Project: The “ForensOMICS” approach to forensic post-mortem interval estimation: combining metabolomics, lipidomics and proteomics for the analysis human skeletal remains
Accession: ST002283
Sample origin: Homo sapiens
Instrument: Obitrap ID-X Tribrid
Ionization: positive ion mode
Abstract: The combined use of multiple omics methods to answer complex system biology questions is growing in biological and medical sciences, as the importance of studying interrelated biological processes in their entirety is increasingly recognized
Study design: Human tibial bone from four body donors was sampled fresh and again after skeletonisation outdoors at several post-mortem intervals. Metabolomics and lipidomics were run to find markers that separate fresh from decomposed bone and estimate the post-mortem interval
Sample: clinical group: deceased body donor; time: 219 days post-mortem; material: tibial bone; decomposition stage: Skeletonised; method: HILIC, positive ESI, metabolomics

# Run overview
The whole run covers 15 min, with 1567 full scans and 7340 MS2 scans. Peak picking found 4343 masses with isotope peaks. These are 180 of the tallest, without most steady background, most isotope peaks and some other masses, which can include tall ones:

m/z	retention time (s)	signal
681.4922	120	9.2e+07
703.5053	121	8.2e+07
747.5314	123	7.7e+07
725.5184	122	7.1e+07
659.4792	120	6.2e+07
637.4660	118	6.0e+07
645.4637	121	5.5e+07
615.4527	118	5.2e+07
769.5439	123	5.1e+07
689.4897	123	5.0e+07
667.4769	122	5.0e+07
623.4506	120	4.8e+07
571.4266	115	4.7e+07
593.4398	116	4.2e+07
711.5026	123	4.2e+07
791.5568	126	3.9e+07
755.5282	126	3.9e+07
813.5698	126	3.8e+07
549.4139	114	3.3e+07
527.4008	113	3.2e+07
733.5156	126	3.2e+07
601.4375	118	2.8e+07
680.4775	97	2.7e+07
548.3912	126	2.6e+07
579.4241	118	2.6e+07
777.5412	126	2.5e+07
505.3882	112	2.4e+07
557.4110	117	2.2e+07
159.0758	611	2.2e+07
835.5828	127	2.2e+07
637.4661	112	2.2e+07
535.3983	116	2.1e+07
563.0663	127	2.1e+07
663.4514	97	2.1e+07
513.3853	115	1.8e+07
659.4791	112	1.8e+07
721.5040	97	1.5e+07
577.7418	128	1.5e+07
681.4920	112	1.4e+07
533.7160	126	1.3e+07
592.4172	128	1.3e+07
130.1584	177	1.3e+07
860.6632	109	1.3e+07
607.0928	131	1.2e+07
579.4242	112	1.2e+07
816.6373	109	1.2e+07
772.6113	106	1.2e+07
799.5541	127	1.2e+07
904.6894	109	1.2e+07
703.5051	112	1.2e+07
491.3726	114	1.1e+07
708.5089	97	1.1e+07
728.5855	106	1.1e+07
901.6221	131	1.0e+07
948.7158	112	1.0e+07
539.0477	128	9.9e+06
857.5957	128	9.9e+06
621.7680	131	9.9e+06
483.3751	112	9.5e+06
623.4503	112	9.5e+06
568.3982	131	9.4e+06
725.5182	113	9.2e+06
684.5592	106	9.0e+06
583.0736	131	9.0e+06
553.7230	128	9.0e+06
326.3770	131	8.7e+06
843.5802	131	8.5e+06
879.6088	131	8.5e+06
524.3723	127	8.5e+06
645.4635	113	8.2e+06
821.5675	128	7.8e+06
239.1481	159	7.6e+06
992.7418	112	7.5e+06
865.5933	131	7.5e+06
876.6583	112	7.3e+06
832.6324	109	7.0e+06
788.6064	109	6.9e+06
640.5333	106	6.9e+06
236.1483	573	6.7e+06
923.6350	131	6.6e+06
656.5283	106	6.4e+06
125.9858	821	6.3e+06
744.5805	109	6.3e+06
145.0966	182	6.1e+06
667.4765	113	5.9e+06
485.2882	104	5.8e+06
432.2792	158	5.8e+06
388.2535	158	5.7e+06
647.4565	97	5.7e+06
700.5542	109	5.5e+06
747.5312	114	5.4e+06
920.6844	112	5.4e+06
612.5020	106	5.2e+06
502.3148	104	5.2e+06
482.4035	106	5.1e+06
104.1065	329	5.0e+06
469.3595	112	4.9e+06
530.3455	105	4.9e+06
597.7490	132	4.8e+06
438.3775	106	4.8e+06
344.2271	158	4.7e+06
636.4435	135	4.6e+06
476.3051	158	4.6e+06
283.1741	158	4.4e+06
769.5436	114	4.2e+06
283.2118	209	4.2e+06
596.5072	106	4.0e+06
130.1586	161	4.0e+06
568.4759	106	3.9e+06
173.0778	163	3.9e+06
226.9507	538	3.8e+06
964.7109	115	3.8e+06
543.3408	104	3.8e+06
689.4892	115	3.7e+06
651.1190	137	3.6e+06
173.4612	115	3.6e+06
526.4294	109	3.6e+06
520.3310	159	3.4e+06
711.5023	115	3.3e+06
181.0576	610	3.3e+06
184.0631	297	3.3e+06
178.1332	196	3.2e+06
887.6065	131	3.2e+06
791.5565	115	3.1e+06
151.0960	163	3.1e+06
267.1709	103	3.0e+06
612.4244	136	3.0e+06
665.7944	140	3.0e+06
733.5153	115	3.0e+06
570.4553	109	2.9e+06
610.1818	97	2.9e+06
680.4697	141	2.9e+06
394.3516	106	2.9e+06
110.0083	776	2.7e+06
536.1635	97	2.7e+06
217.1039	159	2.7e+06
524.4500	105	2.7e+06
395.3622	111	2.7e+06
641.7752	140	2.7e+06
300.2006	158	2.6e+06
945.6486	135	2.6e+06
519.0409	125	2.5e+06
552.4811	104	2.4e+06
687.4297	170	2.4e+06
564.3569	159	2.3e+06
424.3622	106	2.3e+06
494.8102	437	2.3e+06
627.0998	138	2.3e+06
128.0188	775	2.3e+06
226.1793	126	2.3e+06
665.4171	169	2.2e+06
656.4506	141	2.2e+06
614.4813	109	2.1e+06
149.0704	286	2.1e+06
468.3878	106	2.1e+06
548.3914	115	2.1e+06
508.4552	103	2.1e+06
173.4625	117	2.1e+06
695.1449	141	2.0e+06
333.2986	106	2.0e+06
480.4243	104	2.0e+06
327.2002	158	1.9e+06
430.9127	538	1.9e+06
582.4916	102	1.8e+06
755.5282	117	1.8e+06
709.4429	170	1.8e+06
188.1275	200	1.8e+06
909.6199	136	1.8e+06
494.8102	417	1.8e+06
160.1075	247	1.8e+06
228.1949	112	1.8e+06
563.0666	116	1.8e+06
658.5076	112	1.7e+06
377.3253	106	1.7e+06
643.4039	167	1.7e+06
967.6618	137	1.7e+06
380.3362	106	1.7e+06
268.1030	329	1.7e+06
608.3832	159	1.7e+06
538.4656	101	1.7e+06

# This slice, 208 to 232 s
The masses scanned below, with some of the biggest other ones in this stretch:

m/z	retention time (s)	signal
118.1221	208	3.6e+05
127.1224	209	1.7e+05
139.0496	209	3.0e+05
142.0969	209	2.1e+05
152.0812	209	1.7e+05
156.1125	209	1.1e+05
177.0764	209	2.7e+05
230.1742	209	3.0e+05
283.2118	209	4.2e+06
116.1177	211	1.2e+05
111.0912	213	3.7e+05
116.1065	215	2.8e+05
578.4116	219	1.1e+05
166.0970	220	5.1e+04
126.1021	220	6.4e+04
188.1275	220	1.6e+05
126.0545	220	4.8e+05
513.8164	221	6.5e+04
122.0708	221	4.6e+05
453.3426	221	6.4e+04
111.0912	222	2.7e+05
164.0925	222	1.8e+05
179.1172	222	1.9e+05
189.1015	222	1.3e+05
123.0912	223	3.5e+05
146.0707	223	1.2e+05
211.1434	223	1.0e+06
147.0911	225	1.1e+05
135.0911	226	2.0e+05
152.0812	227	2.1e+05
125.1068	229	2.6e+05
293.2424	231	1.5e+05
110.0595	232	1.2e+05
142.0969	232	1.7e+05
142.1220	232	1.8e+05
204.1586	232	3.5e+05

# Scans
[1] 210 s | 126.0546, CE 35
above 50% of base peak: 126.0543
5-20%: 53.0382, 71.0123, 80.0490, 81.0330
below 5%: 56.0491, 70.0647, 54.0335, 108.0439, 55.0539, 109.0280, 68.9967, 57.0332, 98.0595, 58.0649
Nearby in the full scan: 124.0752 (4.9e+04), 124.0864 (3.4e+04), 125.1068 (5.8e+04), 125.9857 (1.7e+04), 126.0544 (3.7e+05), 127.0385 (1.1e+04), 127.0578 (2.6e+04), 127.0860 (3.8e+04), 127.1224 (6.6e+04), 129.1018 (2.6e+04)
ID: Composition C6H8NO2+; not identified further. (p = 1.00).
Peak formulas, by exact mass: 126.0543: C6H8NO2+ (precursor); 109.0280: C6H5O2+ (loss of NH3); 108.0439: C6H6NO+ (loss of H2O); 98.0595: C5H8NO+ (loss of CO); 81.0330: C5H5O+ (loss of CH3NO); 80.0490: C5H6N+ (loss of CH2O2); 71.0123: C3H3O2+ (loss of C3H5N); 70.0647: C4H8N+ (loss of C2O2); 68.9967: C3HO2+ (loss of C3H7N); 57.0332: C3H5O+ (loss of C3H3NO); 56.0491: C3H6N+ (loss of C3H2O2); 55.0539: C4H7+ (loss of C2HNO2); 54.0335: C3H4N+ (loss of C3H4O2); 53.0382: C4H5+ (loss of C2H3NO2)

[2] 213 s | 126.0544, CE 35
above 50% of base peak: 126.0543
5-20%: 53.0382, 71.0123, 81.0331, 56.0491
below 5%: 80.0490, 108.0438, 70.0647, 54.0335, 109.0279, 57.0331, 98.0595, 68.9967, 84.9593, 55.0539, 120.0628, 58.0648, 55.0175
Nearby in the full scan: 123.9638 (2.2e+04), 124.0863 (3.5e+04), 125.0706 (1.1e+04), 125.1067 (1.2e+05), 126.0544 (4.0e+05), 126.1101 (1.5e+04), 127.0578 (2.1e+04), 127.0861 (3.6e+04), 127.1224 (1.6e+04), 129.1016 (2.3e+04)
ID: Composition C6H8NO2+; not identified further. (p = 1.00).
Peak formulas, by exact mass: 126.0543: C6H8NO2+ (precursor); 109.0279: C6H5O2+ (loss of NH3); 108.0438: C6H6NO+ (loss of H2O); 98.0595: C5H8NO+ (loss of CO); 81.0331: C5H5O+ (loss of CH3NO); 80.0490: C5H6N+ (loss of CH2O2); 71.0123: C3H3O2+ (loss of C3H5N); 70.0647: C4H8N+ (loss of C2O2); 68.9967: C3HO2+ (loss of C3H7N); 57.0331: C3H5O+ (loss of C3H3NO); 56.0491: C3H6N+ (loss of C3H2O2); 55.0539: C4H7+ (loss of C2HNO2); 55.0175: C3H3O+ (loss of C3H5NO); 54.0335: C3H4N+ (loss of C3H4O2); 53.0382: C4H5+ (loss of C2H3NO2)

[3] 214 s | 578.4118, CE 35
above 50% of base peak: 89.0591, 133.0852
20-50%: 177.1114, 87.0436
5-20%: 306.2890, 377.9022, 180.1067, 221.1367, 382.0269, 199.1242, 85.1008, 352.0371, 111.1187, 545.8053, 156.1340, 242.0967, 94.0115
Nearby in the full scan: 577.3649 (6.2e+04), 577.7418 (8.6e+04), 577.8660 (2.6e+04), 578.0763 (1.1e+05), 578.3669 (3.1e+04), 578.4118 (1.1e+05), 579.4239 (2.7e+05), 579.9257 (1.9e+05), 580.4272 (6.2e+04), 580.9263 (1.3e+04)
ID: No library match. No confident formula. The spectrum may be mixed.

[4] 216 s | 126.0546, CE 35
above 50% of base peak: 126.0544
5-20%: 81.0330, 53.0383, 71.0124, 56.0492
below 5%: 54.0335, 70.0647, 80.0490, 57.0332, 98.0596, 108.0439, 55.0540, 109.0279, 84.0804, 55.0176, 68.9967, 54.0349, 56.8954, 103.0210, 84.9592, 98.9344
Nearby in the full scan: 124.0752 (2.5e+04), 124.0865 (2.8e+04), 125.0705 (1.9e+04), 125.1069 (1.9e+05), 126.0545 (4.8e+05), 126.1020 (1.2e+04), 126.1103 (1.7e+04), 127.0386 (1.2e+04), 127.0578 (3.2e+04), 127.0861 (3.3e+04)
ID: Composition C6H8NO2+; not identified further. (p = 1.00).
Peak formulas, by exact mass: 126.0544: C6H8NO2+ (precursor); 109.0279: C6H5O2+ (loss of NH3); 108.0439: C6H6NO+ (loss of H2O); 98.0596: C5H8NO+ (loss of CO); 81.0330: C5H5O+ (loss of CH3NO); 80.0490: C5H6N+ (loss of CH2O2); 71.0124: C3H3O2+ (loss of C3H5N); 70.0647: C4H8N+ (loss of C2O2); 68.9967: C3HO2+ (loss of C3H7N); 57.0332: C3H5O+ (loss of C3H3NO); 56.0492: C3H6N+ (loss of C3H2O2); 55.0540: C4H7+ (loss of C2HNO2); 55.0176: C3H3O+ (loss of C3H5NO); 54.0335: C3H4N+ (loss of C3H4O2); 53.0383: C4H5+ (loss of C2H3NO2)

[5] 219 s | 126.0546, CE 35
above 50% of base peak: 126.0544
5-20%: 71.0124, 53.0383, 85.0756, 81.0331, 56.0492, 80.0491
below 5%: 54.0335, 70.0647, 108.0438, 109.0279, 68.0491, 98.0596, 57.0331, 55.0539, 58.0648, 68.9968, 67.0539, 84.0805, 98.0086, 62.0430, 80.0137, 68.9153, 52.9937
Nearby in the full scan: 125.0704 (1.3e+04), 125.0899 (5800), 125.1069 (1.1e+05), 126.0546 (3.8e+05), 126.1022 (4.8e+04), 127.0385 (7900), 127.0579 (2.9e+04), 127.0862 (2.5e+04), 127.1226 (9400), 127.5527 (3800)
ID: Ion C6H8NO2+, likely [M+H]+ of C6H7NO2; structure open. (p = 0.96).
Peak formulas, by exact mass: 126.0544: C6H8NO2+ (precursor); 109.0279: C6H5O2+ (loss of NH3); 108.0438: C6H6NO+ (loss of H2O); 98.0596: C5H8NO+ (loss of CO); 81.0331: C5H5O+ (loss of CH3NO); 80.0491: C5H6N+ (loss of CH2O2); 71.0124: C3H3O2+ (loss of C3H5N); 70.0647: C4H8N+ (loss of C2O2); 68.9968: C3HO2+ (loss of C3H7N); 68.0491: C4H6N+ (loss of C2H2O2); 67.0539: C5H7+ (loss of CHNO2); 57.0331: C3H5O+ (loss of C3H3NO); 56.0492: C3H6N+ (loss of C3H2O2); 55.0539: C4H7+ (loss of C2HNO2); 54.0335: C3H4N+ (loss of C3H4O2); 53.0383: C4H5+ (loss of C2H3NO2)
Ranked candidates for C6H7NO2 [M+H]+: 2-methyl-4H-1,4-oxazepin-5-one, CC1=CNC(=O)C=CO1 0.06; Cc1occc(=O)c1N (in silico) 0.04; Cc1c(N)occc1=O (in silico) 0.03; none of these 0.87

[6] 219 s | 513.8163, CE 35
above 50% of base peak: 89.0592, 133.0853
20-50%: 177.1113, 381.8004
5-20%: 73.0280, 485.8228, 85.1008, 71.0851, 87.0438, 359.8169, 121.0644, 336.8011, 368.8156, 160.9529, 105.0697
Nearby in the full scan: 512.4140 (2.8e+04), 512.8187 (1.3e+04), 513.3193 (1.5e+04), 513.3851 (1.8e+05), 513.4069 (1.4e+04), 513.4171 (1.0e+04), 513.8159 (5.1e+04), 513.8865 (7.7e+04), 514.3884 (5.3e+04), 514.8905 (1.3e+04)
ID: Reads as inorganic or metal-containing ion. This scan alone may not settle the call. (p = 0.78) The spectrum may be mixed.

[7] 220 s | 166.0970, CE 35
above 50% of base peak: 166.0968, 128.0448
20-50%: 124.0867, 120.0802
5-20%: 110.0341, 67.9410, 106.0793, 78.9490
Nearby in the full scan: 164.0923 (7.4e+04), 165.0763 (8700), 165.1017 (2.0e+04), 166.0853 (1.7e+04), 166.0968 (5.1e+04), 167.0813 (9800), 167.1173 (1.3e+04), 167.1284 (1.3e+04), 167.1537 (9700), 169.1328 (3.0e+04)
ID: Composition C8H12N3O+; not identified further. This scan alone may not settle the call.

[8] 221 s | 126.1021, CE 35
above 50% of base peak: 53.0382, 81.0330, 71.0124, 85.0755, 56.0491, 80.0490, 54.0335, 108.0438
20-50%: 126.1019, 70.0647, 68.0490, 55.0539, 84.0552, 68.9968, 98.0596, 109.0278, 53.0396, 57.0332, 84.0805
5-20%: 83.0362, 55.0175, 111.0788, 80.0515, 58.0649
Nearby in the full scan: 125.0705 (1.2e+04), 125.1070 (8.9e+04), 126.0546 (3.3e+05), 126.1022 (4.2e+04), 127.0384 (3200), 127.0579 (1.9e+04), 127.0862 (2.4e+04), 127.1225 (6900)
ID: Composition C6H12N3+; not identified further. (p = 1.00).
Peak formulas, by exact mass: 126.1019: C6H12N3+ (precursor); 85.0755: C4H9N2+ (loss of C2H3N); 84.0805: C5H10N+ (loss of CH2N2); 84.0552: C3H6N3+ (loss of C3H6); 80.0490: C5H6N+ (loss of CH6N2); 70.0647: C4H8N+ (loss of C2H4N2); 68.0490: C4H6N+ (loss of C2H6N2); 58.0649: C3H8N+ (loss of C3H4N2); 56.0491: C3H6N+ (loss of C3H6N2); 55.0539: C4H7+ (loss of C2H5N3); 54.0335: C3H4N+ (loss of C3H8N2); 53.0382: C4H5+ (loss of C2H7N3)

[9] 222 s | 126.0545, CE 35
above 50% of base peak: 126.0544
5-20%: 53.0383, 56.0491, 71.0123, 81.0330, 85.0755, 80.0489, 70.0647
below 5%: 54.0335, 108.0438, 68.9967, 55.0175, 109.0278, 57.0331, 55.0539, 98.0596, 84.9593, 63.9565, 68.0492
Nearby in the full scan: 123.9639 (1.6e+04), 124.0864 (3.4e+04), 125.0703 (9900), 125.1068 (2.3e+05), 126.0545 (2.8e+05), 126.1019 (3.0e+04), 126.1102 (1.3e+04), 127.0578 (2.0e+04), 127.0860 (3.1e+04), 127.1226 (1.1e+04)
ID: Ion C6H8NO2+, likely [M+H]+ of C6H7NO2; structure open. (p = 0.99).
Peak formulas, by exact mass: 126.0544: C6H8NO2+ (precursor); 109.0278: C6H5O2+ (loss of NH3); 108.0438: C6H6NO+ (loss of H2O); 98.0596: C5H8NO+ (loss of CO); 81.0330: C5H5O+ (loss of CH3NO); 80.0489: C5H6N+ (loss of CH2O2); 71.0123: C3H3O2+ (loss of C3H5N); 70.0647: C4H8N+ (loss of C2O2); 68.9967: C3HO2+ (loss of C3H7N); 68.0492: C4H6N+ (loss of C2H2O2); 57.0331: C3H5O+ (loss of C3H3NO); 56.0491: C3H6N+ (loss of C3H2O2); 55.0539: C4H7+ (loss of C2HNO2); 55.0175: C3H3O+ (loss of C3H5NO); 54.0335: C3H4N+ (loss of C3H4O2); 53.0383: C4H5+ (loss of C2H3NO2)
Ranked candidates for C6H7NO2 [M+H]+: 2-methyl-4H-1,4-oxazepin-5-one, CC1=CNC(=O)C=CO1 0.06; Cc1occc(=O)c1N (in silico) 0.04; Cc1c(N)occc1=O (in silico) 0.03; none of these 0.87

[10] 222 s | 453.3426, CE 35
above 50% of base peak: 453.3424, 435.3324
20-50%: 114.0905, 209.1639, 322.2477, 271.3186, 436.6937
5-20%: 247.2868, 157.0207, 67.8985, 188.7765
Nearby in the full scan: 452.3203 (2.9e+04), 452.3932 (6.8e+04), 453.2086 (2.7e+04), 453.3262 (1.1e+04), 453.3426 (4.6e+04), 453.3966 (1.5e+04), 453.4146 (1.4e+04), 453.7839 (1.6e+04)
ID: Composition C24H45N4O4+; not identified further. This scan alone may not settle the call. The spectrum may be mixed.

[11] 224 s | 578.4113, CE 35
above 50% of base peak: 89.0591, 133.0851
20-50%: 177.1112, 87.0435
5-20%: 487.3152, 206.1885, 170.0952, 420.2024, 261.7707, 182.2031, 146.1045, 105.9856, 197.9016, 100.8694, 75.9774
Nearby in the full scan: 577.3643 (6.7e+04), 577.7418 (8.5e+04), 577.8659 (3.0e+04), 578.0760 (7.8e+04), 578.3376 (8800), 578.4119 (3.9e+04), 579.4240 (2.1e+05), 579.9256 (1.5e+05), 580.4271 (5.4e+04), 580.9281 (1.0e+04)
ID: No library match. No confident formula. The spectrum may be mixed.

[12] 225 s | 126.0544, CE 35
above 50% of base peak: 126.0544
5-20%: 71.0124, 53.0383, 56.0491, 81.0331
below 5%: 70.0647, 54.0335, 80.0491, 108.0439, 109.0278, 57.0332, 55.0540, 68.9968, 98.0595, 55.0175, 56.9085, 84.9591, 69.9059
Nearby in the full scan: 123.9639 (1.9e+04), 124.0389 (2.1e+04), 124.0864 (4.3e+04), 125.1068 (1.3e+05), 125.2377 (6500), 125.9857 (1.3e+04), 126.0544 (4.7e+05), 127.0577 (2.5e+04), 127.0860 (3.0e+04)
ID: Ion C6H8NO2+, likely [M+H]+ of C6H7NO2; structure open. (p = 0.99).
Peak formulas, by exact mass: 126.0544: C6H8NO2+ (precursor); 109.0278: C6H5O2+ (loss of NH3); 108.0439: C6H6NO+ (loss of H2O); 98.0595: C5H8NO+ (loss of CO); 81.0331: C5H5O+ (loss of CH3NO); 80.0491: C5H6N+ (loss of CH2O2); 71.0124: C3H3O2+ (loss of C3H5N); 70.0647: C4H8N+ (loss of C2O2); 68.9968: C3HO2+ (loss of C3H7N); 57.0332: C3H5O+ (loss of C3H3NO); 56.0491: C3H6N+ (loss of C3H2O2); 55.0540: C4H7+ (loss of C2HNO2); 55.0175: C3H3O+ (loss of C3H5NO); 54.0335: C3H4N+ (loss of C3H4O2); 53.0383: C4H5+ (loss of C2H3NO2)
Ranked candidates for C6H7NO2 [M+H]+: 2-methyl-4H-1,4-oxazepin-5-one, CC1=CNC(=O)C=CO1 0.06; Cc1occc(=O)c1N (in silico) 0.04; Cc1c(N)occc1=O (in silico) 0.03; none of these 0.87

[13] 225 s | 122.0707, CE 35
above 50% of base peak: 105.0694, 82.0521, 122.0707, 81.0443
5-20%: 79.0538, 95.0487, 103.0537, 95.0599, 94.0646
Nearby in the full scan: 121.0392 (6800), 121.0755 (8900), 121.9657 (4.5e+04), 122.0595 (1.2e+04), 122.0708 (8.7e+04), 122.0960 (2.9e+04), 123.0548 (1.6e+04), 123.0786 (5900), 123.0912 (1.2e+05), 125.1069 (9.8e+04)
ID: Composition C6H8N3+; not identified further. The spectrum may be mixed.

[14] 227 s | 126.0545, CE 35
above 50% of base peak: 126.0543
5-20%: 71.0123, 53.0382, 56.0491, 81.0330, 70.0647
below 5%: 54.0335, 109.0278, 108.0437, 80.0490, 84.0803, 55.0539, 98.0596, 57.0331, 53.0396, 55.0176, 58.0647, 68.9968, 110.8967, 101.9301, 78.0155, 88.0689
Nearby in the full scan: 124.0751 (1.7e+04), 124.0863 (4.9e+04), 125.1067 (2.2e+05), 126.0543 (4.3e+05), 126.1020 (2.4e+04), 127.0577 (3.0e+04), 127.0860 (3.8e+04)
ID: Ion C6H8NO2+, likely [M+H]+ of C6H7NO2; structure open. (p = 0.98).
Peak formulas, by exact mass: 126.0543: C6H8NO2+ (precursor); 109.0278: C6H5O2+ (loss of NH3); 108.0437: C6H6NO+ (loss of H2O); 98.0596: C5H8NO+ (loss of CO); 81.0330: C5H5O+ (loss of CH3NO); 80.0490: C5H6N+ (loss of CH2O2); 71.0123: C3H3O2+ (loss of C3H5N); 70.0647: C4H8N+ (loss of C2O2); 68.9968: C3HO2+ (loss of C3H7N); 57.0331: C3H5O+ (loss of C3H3NO); 56.0491: C3H6N+ (loss of C3H2O2); 55.0539: C4H7+ (loss of C2HNO2); 55.0176: C3H3O+ (loss of C3H5NO); 54.0335: C3H4N+ (loss of C3H4O2); 53.0382: C4H5+ (loss of C2H3NO2)
Ranked candidates for C6H7NO2 [M+H]+: 2-methyl-4H-1,4-oxazepin-5-one, CC1=CNC(=O)C=CO1 0.06; Cc1occc(=O)c1N (in silico) 0.04; Cc1c(N)occc1=O (in silico) 0.03; none of these 0.87

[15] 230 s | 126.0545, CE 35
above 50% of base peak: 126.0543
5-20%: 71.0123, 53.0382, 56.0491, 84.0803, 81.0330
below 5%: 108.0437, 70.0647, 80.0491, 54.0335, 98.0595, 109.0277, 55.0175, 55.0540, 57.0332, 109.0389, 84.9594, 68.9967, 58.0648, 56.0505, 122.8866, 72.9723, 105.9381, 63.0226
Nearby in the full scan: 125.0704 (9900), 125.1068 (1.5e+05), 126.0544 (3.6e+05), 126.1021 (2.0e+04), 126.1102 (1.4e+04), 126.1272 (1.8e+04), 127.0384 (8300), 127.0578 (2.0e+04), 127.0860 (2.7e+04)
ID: Ion C6H8NO2+, likely [M+H]+ of C6H7NO2; structure open. (p = 0.97).
Peak formulas, by exact mass: 126.0543: C6H8NO2+ (precursor); 109.0277: C6H5O2+ (loss of NH3); 108.0437: C6H6NO+ (loss of H2O); 98.0595: C5H8NO+ (loss of CO); 81.0330: C5H5O+ (loss of CH3NO); 80.0491: C5H6N+ (loss of CH2O2); 71.0123: C3H3O2+ (loss of C3H5N); 70.0647: C4H8N+ (loss of C2O2); 68.9967: C3HO2+ (loss of C3H7N); 63.0226: C5H3+ (loss of CH5NO2); 57.0332: C3H5O+ (loss of C3H3NO); 56.0491: C3H6N+ (loss of C3H2O2); 55.0540: C4H7+ (loss of C2HNO2); 55.0175: C3H3O+ (loss of C3H5NO); 54.0335: C3H4N+ (loss of C3H4O2); 53.0382: C4H5+ (loss of C2H3NO2)
Ranked candidates for C6H7NO2 [M+H]+: 2-methyl-4H-1,4-oxazepin-5-one, CC1=CNC(=O)C=CO1 0.06; Cc1occc(=O)c1N (in silico) 0.04; Cc1c(N)occc1=O (in silico) 0.03; none of these 0.87

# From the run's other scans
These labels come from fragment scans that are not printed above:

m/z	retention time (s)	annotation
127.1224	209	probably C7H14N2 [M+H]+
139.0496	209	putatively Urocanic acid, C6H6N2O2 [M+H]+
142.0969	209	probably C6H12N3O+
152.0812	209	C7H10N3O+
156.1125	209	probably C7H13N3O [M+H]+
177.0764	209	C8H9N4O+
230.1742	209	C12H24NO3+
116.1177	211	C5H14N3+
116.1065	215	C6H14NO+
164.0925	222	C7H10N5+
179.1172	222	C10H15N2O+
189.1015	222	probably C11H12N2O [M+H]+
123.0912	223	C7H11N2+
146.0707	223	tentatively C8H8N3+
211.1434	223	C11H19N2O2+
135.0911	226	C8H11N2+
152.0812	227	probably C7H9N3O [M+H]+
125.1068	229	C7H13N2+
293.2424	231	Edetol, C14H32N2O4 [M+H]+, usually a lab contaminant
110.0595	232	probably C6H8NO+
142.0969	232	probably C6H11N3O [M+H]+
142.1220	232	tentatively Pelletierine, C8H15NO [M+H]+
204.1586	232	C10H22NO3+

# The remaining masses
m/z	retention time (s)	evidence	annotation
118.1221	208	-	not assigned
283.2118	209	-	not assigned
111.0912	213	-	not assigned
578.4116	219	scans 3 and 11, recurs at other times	not assigned (perhaps background, or a peak's tail)
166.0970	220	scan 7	probably C8H12N3O+
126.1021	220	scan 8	C6H12N3+
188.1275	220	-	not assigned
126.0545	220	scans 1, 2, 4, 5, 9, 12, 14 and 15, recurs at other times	probably C6H7NO2 [M+H]+ (perhaps background, or a peak's tail)
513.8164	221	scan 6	probably an inorganic or metal-containing ion
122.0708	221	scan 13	probably C6H8N3+ (the spectrum may be mixed)
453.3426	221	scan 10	probably C24H45N4O4+ (the spectrum may be mixed)
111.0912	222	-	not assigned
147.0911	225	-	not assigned